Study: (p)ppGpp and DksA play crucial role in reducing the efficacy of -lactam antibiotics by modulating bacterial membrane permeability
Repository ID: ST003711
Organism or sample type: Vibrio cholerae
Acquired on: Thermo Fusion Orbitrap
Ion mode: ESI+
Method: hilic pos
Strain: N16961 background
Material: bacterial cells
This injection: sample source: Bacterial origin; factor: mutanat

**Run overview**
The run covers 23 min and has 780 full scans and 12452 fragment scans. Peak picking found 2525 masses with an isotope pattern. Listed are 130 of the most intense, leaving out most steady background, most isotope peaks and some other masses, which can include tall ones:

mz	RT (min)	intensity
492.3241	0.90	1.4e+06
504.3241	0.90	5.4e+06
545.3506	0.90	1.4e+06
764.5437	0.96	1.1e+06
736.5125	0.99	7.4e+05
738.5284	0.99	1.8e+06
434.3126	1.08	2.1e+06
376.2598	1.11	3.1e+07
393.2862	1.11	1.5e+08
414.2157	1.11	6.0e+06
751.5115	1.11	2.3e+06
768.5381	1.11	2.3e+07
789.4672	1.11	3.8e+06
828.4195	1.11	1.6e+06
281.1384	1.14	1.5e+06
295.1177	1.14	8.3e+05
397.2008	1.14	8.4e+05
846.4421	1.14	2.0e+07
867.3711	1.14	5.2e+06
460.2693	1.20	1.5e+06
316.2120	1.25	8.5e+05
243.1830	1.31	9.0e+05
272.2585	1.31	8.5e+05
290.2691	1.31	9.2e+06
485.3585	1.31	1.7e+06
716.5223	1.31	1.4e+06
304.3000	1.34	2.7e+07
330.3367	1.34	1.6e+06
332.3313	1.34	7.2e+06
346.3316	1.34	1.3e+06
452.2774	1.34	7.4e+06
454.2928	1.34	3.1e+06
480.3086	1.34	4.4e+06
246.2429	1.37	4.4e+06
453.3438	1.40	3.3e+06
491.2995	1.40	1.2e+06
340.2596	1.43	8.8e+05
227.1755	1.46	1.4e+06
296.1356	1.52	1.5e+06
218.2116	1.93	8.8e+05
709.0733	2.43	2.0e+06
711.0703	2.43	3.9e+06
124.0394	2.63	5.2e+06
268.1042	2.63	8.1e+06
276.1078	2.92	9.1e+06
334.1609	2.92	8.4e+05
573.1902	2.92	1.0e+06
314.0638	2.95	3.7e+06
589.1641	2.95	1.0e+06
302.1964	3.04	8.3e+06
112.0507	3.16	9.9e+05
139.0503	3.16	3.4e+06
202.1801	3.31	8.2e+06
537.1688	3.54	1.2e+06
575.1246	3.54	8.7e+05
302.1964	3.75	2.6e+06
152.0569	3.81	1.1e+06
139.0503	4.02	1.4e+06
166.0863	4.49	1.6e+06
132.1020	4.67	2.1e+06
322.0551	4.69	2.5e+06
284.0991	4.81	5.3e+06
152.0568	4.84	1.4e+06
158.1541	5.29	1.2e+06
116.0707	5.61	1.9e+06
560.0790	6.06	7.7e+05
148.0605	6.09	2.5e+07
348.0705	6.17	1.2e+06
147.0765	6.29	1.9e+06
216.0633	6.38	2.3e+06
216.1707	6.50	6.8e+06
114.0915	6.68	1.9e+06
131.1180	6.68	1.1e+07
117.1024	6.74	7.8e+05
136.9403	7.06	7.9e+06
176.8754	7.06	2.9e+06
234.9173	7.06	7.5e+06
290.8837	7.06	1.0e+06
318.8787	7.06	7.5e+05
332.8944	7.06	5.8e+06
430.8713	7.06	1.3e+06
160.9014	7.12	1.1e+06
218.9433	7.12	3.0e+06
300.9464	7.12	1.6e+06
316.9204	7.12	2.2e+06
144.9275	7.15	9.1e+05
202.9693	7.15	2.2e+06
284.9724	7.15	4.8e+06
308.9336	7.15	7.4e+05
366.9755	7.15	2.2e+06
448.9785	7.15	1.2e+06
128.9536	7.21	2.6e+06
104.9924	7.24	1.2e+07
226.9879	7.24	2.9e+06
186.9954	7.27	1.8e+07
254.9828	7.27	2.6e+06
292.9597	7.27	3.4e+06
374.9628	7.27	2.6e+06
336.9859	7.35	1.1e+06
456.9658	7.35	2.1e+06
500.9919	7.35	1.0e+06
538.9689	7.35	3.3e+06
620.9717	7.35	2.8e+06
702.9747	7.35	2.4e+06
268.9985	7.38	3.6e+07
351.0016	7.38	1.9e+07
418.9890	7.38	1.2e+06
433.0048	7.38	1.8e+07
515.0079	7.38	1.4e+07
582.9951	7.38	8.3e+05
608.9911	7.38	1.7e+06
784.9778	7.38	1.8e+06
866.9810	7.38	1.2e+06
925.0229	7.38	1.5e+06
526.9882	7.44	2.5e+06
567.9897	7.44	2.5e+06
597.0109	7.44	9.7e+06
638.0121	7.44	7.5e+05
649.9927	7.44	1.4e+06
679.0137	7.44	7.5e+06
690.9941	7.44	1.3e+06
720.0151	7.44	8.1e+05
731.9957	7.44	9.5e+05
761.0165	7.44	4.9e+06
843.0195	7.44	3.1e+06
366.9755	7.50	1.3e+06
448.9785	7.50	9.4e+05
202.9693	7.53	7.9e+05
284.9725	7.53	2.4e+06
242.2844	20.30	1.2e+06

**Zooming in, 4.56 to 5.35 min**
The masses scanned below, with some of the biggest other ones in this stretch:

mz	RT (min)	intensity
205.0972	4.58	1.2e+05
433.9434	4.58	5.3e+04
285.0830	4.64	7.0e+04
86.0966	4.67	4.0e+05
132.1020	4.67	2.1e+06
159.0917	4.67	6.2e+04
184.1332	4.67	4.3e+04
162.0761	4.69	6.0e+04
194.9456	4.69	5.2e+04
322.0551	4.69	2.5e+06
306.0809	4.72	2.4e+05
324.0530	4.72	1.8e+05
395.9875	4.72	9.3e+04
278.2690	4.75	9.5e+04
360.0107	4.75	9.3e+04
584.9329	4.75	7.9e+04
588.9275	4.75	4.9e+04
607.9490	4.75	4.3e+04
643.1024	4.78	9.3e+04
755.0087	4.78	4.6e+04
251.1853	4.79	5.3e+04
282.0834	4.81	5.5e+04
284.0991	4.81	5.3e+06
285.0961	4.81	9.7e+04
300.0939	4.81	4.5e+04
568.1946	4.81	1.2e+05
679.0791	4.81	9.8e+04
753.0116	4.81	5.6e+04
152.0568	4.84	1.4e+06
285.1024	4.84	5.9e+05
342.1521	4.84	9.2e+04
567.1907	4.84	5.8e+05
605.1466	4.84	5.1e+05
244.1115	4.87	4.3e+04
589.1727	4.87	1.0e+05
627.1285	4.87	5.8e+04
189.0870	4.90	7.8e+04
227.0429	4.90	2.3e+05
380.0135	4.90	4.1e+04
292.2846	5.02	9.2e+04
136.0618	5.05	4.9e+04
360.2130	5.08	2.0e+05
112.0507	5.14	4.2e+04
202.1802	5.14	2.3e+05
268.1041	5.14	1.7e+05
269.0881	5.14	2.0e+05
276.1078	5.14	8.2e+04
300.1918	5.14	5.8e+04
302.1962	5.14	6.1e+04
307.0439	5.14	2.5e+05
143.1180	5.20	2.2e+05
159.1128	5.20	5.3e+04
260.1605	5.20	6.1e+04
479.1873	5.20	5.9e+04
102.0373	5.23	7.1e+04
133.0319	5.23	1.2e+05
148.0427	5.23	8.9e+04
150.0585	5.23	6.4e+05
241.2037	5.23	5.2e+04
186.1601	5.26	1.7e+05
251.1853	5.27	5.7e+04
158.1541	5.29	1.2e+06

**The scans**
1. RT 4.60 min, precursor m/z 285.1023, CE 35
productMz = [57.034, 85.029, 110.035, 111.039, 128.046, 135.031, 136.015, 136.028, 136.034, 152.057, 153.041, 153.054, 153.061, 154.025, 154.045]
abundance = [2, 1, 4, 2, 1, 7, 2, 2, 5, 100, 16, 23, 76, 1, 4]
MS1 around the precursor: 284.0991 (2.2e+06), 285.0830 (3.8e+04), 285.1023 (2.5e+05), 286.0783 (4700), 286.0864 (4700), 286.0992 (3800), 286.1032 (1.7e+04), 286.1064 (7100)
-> C10H14N5O5+; most likely C10H13N5O5 as [M+H]+. No structure assigned. What was isolated is the M+1 isotope of that ion. Confidence 0.91.

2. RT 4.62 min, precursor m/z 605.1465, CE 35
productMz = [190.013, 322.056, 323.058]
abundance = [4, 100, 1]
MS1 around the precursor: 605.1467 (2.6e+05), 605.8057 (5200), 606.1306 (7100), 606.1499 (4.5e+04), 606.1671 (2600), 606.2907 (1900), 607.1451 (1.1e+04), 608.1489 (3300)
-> Ion formula probably C20H26KN10O10+. This ion alone may not settle the call. Confidence 0.89.

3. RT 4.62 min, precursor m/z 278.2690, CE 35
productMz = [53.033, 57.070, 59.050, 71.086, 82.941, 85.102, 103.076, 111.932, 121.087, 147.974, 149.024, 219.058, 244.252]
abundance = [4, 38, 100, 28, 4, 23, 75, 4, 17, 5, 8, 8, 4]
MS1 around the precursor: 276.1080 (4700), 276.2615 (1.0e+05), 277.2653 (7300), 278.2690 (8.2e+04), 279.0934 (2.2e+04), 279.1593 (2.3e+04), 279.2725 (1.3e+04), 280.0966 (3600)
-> [M+NH4]+ of C15H32O3; a weak lead is 1-[2-(2-methoxyethoxy)ethoxy]decane, CCCCCCCCCCOCCOCCOC or something close to it. Confidence 0.52.
Annotated peaks:
57.070: C4H9+
59.050: C3H7O+
71.086: C5H11+
85.102: C6H13+
103.076: C5H11O2+
121.087: C5H13O3+

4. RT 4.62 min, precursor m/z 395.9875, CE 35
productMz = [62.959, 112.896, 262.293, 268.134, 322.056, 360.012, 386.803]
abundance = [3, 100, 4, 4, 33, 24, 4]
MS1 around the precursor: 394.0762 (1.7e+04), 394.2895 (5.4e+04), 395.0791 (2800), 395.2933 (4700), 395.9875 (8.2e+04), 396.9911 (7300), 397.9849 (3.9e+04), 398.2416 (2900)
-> Reads as inorganic or metal-containing ion. A better scan would help confirm this. Confidence 0.78.

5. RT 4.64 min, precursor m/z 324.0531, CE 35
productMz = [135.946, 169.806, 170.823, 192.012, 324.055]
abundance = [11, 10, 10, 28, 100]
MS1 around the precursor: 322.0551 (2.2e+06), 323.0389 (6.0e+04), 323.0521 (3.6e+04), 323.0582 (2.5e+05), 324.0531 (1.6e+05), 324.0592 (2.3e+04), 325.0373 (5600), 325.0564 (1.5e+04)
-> Reads as inorganic or metal-containing ion. Confidence 0.65.

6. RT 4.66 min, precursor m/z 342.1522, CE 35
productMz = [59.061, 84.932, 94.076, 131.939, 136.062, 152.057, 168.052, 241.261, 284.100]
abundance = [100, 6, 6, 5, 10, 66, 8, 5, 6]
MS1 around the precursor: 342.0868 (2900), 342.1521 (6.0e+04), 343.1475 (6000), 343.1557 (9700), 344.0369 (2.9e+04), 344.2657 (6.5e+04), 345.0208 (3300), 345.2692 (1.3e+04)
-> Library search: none. No formula scored well.

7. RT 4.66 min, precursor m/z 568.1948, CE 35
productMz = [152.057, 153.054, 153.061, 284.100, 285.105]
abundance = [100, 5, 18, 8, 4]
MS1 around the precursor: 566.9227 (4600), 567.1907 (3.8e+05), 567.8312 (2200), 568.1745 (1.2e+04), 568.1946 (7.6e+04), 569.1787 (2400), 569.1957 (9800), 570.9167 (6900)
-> Ion formula C20H27N10O10+; adduct and structure open. What was isolated is the M+1 isotope of that ion. Confidence 0.91.

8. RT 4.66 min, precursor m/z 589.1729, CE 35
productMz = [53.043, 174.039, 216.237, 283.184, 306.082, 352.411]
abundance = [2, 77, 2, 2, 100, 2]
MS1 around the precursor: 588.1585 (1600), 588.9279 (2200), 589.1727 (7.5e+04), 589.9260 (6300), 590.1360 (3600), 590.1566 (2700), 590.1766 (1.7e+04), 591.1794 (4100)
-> Comes out with scan 2, and the two masses fit one molecule, C20H26N10O10, as [M+K]+ there and [M+Na]+ here. Going by this scan only: [2M+Na]+ of C10H13N5O5; a weak lead is Guanosine, Nc1nc2c(ncn2C2OC(CO)C(O)C2O)c(=O)[nH]1 or something close to it. This ion alone may not settle the call. Confidence 0.51.
Annotated peaks:
174.039: C5H5N5NaO+

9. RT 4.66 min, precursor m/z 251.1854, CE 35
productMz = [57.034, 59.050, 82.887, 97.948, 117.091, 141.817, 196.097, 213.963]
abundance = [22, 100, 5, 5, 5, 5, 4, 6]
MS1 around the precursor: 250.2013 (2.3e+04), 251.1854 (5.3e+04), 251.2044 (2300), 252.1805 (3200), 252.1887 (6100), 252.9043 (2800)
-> [M+H]+ of C12H26O5; a weak lead is Tetrapropylene glycol, CC(O)COC(C)COC(C)COC(C)CO or something close to it. Confidence 0.51.
Annotated peaks:
57.034: C3H5O+
59.050: C3H7O+
117.091: C6H13O2+
Chance of each structure for C12H26O5 [M+H]+:
0.38 Tetrapropylene glycol, CC(O)COC(C)COC(C)COC(C)CO
0.07 CC(O)COCC(C)OC(C)COCC(C)O
0.06 1-[2-[2-(2-hydroxypropoxy)propoxy]propoxy]propan-2-ol, CC(O)COCC(C)OCC(C)OCC(C)O
0.04 3-[3-[3-(3-hydroxypropoxy)propoxy]propoxy]propan-1-ol, OCCCOCCCOCCCOCCCO
0.45 something else

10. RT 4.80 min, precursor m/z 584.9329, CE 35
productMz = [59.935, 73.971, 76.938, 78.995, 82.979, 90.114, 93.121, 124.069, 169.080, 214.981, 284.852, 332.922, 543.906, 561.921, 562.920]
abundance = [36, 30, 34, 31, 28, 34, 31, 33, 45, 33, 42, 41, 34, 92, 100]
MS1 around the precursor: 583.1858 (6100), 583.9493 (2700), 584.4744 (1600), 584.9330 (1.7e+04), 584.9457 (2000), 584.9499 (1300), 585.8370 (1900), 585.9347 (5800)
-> Reads as inorganic or metal-containing ion. Confidence 0.65.

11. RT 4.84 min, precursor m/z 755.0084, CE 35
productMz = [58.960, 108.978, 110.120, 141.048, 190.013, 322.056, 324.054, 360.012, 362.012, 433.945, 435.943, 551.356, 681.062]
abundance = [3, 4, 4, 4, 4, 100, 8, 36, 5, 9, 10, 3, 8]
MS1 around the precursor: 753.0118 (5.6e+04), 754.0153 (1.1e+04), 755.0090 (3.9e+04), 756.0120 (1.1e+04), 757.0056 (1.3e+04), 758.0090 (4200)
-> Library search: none. No formula scored well.

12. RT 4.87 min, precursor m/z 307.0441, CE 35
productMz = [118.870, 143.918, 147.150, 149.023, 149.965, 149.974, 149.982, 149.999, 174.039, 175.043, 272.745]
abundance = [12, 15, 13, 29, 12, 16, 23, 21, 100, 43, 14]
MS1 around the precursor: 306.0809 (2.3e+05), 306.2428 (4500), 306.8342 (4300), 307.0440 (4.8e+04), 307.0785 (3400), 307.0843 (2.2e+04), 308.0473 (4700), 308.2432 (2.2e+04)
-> Ion formula C10H12KN4O5+; adduct and structure open. This ion alone may not settle the call. Confidence 0.91.
Annotated peaks:
149.982: CH5KNO5+
174.039: C4H6N4O4+•

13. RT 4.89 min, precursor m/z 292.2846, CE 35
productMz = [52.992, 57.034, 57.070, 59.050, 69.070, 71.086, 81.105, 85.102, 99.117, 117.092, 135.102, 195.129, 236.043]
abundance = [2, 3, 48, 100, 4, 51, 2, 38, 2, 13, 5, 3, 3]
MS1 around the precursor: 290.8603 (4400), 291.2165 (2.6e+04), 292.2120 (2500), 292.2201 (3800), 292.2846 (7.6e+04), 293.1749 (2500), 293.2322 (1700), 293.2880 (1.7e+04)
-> C16H38NO3+; most likely C16H34O3 as [M+NH4]+. No structure assigned. Confidence 0.95.
Annotated peaks:
57.070: C4H9+
59.050: C3H7O+
71.086: C5H11+
85.102: C6H13+
117.092: C6H13O2+
135.102: C6H15O3+

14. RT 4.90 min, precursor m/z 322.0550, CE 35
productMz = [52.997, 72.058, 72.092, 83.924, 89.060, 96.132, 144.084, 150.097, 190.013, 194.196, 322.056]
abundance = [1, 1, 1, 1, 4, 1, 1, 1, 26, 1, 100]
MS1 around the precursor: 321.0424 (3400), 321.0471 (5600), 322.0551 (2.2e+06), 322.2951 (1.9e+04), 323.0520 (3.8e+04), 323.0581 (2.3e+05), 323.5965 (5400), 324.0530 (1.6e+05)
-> C10H13KN5O5+; most likely C10H13N5O5 as [M+K]+. No structure assigned. This ion alone may not settle the call. Confidence 0.91.
Annotated peaks:
89.060: C4H9O2+
190.013: C5H5KN5O+
322.056: C10H13KN5O5+ precursor

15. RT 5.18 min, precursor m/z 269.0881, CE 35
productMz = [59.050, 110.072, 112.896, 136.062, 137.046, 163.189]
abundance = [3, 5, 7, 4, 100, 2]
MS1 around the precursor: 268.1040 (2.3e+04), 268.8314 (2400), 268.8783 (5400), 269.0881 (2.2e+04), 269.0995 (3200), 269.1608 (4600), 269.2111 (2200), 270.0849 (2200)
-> Tentatively Inosine, O=c1nc[nH]c2c1ncn2C1OC(CO)C(O)C1O (C10H12N4O5, [M+H]+). Confidence 0.60.
Annotated peaks:
110.072: C5H8N3+
137.046: C5H5N4O+
Chance of each structure for C10H12N4O5 [M+H]+:
0.60 Inosine, O=c1nc[nH]c2c1ncn2C1OC(CO)C(O)C1O
0.08 Allopurinol riboside, OCC1OC(n2ncc3c(O)ncnc32)C(O)C1O
0.32 something else

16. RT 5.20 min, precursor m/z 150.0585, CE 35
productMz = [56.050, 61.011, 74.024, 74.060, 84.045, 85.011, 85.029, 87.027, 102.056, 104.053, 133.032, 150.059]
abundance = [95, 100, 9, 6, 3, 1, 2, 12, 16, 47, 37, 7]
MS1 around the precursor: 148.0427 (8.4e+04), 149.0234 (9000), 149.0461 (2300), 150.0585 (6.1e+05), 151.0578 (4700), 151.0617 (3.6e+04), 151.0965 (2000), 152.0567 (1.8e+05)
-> Methionine, C5H11NO2S, [M+H]+, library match (level 2). SMILES CSCCC(N)C(=O)O.
Annotated peaks:
56.050: C3H6N+ loss of C2H6O2S
61.011: C2H5S+ loss of C3H7NO2
74.024: C2H4NO2+ loss of C3H8S
74.060: C3H8NO+ loss of C2H4OS
84.045: C4H6NO+
85.029: C4H5O2+
87.027: C4H7S+ loss of CH5NO2
102.056: C4H8NO2+ loss of CH4S
104.053: C4H10NS+ loss of CH2O2
133.032: C5H9O2S+ loss of NH3
150.059: C5H12NO2S+ precursor

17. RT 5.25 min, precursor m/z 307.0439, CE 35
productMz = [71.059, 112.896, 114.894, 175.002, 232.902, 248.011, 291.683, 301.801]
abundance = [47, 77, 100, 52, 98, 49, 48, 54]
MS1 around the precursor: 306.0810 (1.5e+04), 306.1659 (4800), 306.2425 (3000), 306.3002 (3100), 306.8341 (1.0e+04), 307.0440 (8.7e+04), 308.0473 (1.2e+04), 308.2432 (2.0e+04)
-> Comes out with scan 15, and together they fit one molecule, C10H12N4O5, as [M+H]+ there and [M+K]+ here. That would make the ion C10H12KN4O5+.

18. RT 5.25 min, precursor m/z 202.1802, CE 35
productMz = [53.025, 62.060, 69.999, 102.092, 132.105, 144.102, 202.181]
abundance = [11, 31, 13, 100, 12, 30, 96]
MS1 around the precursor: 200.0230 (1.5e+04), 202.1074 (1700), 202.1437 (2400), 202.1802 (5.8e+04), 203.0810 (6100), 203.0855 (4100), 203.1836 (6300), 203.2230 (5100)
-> Likely 4-Hydroxy-1-(2-hydroxyethyl)-2,2,6,6-tetramethylpiperidine, CC1(C)CC(O)CC(C)(C)N1CCO (C11H23NO2, [M+H]+). Confidence 0.79.
Annotated peaks:
62.060: C2H8NO+
102.092: C5H12NO+
144.102: C7H14NO2+ loss of C4H10
202.181: C11H24NO2+ precursor
Chance of each structure for C11H23NO2 [M+H]+:
0.79 4-Hydroxy-1-(2-hydroxyethyl)-2,2,6,6-tetramethylpiperidine, CC1(C)CC(O)CC(C)(C)N1CCO
0.21 something else

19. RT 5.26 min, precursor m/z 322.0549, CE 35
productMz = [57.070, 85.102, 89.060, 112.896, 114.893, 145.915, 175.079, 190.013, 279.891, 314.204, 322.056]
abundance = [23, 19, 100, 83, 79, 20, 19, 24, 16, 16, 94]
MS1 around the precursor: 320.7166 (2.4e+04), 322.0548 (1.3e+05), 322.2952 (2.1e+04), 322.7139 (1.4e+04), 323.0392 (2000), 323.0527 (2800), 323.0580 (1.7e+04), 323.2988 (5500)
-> Ion formula C10H13KN5O5+; adduct and structure open. This ion alone may not settle the call.

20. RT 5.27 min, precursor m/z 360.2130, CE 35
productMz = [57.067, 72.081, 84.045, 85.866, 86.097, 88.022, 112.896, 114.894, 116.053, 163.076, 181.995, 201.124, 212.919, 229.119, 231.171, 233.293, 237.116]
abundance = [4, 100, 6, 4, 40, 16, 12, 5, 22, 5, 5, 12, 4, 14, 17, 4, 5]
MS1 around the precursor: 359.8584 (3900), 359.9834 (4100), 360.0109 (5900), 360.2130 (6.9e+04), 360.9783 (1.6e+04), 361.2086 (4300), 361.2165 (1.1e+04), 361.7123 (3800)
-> C16H30N3O6+; most likely C16H29N3O6 as [M+H]+. No structure assigned. Confidence 0.85.
Annotated peaks:
72.081: C4H10N+
84.045: C4H6NO+
86.097: C5H12N+
163.076: C10H11O2+
201.124: C9H17N2O3+
229.119: C10H17N2O4+
231.171: C11H23N2O3+

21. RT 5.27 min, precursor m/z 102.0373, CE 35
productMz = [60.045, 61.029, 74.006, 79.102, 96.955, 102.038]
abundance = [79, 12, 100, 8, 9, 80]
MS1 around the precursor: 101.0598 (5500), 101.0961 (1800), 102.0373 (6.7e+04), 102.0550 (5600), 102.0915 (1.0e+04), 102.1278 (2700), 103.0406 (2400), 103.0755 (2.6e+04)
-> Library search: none. No formula scored well. Precursor loses C2H4 to 74.006.

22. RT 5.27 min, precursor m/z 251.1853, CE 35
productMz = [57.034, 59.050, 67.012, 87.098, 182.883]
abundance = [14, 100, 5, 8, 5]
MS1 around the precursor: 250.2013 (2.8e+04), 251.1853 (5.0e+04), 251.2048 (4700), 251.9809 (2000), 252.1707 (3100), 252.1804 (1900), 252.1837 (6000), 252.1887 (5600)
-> Tentatively Tetrapropylene glycol, CC(O)COC(C)COC(C)COC(C)CO (C12H26O5, [M+H]+). Confidence 0.63. Class: Organooxygen compounds.
Annotated peaks:
57.034: C3H5O+
59.050: C3H7O+
Chance of each structure for C12H26O5 [M+H]+:
0.63 Tetrapropylene glycol, CC(O)COC(C)COC(C)COC(C)CO
0.08 CC(O)COC(C)COCC(C)OCC(C)O
0.04 CCC(O)OC(C)COCC(C)OC(O)CC
0.25 something else

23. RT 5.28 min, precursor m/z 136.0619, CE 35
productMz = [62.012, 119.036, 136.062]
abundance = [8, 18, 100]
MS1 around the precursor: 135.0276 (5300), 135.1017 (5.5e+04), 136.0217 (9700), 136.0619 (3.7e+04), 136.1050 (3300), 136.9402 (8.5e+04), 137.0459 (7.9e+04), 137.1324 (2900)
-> Ion formula C5H6N5+; adduct and structure open. A better scan would help confirm this. Confidence 0.98.
Annotated peaks:
119.036: C5H3N4+ loss of NH3
136.062: C5H6N5+ precursor

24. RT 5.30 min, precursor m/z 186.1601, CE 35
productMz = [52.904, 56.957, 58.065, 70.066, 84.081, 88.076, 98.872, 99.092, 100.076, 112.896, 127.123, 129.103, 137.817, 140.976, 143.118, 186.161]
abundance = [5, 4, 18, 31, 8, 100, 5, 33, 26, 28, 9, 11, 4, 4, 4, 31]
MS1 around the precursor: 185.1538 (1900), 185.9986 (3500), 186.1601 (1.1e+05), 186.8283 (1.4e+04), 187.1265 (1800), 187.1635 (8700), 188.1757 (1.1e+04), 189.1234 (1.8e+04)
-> C9H20N3O+; most likely C9H19N3O as [M+H]+. No structure assigned. Confidence 0.76.
Annotated peaks:
58.065: C3H8N+
70.066: C4H8N+
84.081: C5H10N+
88.076: C4H10NO+ loss of C5H10N2
99.092: C5H11N2+ loss of C4H9NO
100.076: C5H10NO+ loss of C4H10N2
127.123: C7H15N2+ loss of C2H5NO
129.103: C6H13N2O+ loss of C3H7N
143.118: C7H15N2O+ loss of C2H5N
186.161: C9H20N3O+ precursor

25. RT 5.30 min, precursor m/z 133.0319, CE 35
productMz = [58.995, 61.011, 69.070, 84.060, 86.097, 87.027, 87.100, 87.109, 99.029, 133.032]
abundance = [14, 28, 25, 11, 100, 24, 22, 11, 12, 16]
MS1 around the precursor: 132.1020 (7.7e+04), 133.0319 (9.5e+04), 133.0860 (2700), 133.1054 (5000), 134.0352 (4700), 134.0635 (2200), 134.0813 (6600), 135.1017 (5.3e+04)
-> Comes out with scan 16, and together they fit one molecule, C5H11NO2S, as [M+H]+ there and [M+H-NH3]+ here. Going by this scan only: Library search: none. No formula scored well. Precursor loses CH2O2 to 87.027.

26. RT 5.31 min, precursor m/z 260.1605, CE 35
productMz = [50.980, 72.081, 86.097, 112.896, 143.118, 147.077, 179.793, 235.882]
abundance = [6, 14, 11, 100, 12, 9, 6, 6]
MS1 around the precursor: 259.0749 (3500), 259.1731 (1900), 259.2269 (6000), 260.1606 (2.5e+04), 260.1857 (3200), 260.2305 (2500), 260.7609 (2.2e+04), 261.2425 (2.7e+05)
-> Ion formula C11H22N3O4+; adduct and structure open. A better scan would help confirm this. Much of the strong signal is not assigned to this ion. The spectrum may be mixed.

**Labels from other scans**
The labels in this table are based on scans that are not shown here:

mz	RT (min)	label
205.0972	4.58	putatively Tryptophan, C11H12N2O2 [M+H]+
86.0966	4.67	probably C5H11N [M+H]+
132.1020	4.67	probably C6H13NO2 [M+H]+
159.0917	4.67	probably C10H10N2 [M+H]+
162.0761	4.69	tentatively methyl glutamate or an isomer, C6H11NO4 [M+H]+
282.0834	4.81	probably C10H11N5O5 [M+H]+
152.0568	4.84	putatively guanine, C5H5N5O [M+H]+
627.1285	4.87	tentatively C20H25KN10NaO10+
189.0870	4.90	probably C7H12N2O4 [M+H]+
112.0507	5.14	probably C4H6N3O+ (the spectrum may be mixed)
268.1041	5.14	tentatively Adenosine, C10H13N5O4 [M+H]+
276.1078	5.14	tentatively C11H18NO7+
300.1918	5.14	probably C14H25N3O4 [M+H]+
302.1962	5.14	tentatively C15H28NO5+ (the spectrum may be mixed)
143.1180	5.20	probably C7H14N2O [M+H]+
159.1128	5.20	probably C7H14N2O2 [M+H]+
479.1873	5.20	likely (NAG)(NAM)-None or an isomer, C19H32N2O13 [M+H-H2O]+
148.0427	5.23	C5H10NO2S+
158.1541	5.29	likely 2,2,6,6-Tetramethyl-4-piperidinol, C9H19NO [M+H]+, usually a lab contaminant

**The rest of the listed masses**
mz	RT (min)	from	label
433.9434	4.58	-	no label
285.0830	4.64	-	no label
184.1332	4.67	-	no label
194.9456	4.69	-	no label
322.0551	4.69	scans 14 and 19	probably C10H13N5O5 [M+K]+
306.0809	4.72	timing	probably [M+Na]+ of the molecule that gives 322.0551 (C10H13N5O5)
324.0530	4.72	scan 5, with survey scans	probably an isotope peak of 322.0551
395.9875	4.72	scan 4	probably an inorganic or metal-containing ion
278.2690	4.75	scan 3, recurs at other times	tentatively 1-[2-(2-methoxyethoxy)ethoxy]decane or an isomer, C15H32O3 [M+NH4]+, usually a lab contaminant (perhaps background, or a peak's tail)
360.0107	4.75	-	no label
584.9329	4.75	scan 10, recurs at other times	probably an inorganic or metal-containing ion (perhaps background, or a peak's tail)
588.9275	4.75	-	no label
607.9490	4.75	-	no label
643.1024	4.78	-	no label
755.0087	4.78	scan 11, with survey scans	probably an isotope peak of 753.0116
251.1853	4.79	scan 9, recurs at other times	tentatively Tetrapropylene glycol or an isomer, C12H26O5 [M+H]+, usually a lab contaminant (perhaps background, or a peak's tail)
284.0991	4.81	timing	probably [M+H]+ of the molecule that gives 589.1727 (tentatively Guanosine or an isomer)
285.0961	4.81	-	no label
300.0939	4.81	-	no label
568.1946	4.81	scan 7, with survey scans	probably an isotope peak of 567.1907
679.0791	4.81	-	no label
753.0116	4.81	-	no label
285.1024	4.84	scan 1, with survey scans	probably an isotope peak of 284.0991
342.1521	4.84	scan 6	no label
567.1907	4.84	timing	probably [2M+H]+ of the molecule that gives 589.1727 (tentatively Guanosine or an isomer)
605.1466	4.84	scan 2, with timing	probably [2M+K]+ of the molecule that gives 589.1727 (tentatively Guanosine or an isomer)
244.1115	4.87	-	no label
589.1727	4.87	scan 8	tentatively Guanosine or an isomer, C10H13N5O5 [2M+Na]+
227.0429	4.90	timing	probably [M+K]+ of the molecule that gives 189.0870 (C7H12N2O4)
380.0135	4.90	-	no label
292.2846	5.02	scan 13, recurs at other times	probably C16H34O3 [M+NH4]+ (perhaps background, or a peak's tail)
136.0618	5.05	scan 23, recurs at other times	probably C5H6N5+ (perhaps background, or a peak's tail)
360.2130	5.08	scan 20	probably C16H29N3O6 [M+H]+
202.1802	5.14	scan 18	likely 4-Hydroxy-1-(2-hydroxyethyl)-2,2,6,6-tetramethylpiperidine, C11H23NO2 [M+H]+, usually a lab contaminant
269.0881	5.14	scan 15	tentatively Inosine, C10H12N4O5 [M+H]+
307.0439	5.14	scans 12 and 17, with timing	probably [M+K]+ of the molecule that gives 269.0881 (tentatively Inosine)
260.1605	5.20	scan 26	probably C11H22N3O4+ (the spectrum may be mixed)
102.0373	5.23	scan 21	no label
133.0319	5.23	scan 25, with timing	probably [M+H-NH3]+ of the molecule that gives 150.0585 (putatively Methionine)
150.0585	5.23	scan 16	putatively Methionine, C5H11NO2S [M+H]+
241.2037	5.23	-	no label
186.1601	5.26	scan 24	probably C9H19N3O [M+H]+
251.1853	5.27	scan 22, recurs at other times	tentatively Tetrapropylene glycol, C12H26O5 [M+H]+, usually a lab contaminant (perhaps background, or a peak's tail)

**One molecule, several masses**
- At 4.69 min, 2 masses probably come from one molecule, C10H13N5O5: 322.0551 [M+K]+ and 306.0809 [M+Na]+.
- At 4.87 min, 4 masses probably come from one molecule, tentatively Guanosine or an isomer (C10H13N5O5): 589.1727 [2M+Na]+, 284.0991 [M+H]+, 567.1907 [2M+H]+ and 605.1466 [2M+K]+.
- At 4.90 min, 2 masses probably come from one molecule, C7H12N2O4: 189.0870 [M+H]+ and 227.0429 [M+K]+.
- At 5.14 min, 2 masses probably come from one molecule, tentatively Inosine (C10H12N4O5): 269.0881 [M+H]+ and 307.0439 [M+K]+.
- At 5.23 min, 2 masses probably come from one molecule, putatively Methionine (C5H11NO2S): 150.0585 [M+H]+ and 133.0319 [M+H-NH3]+.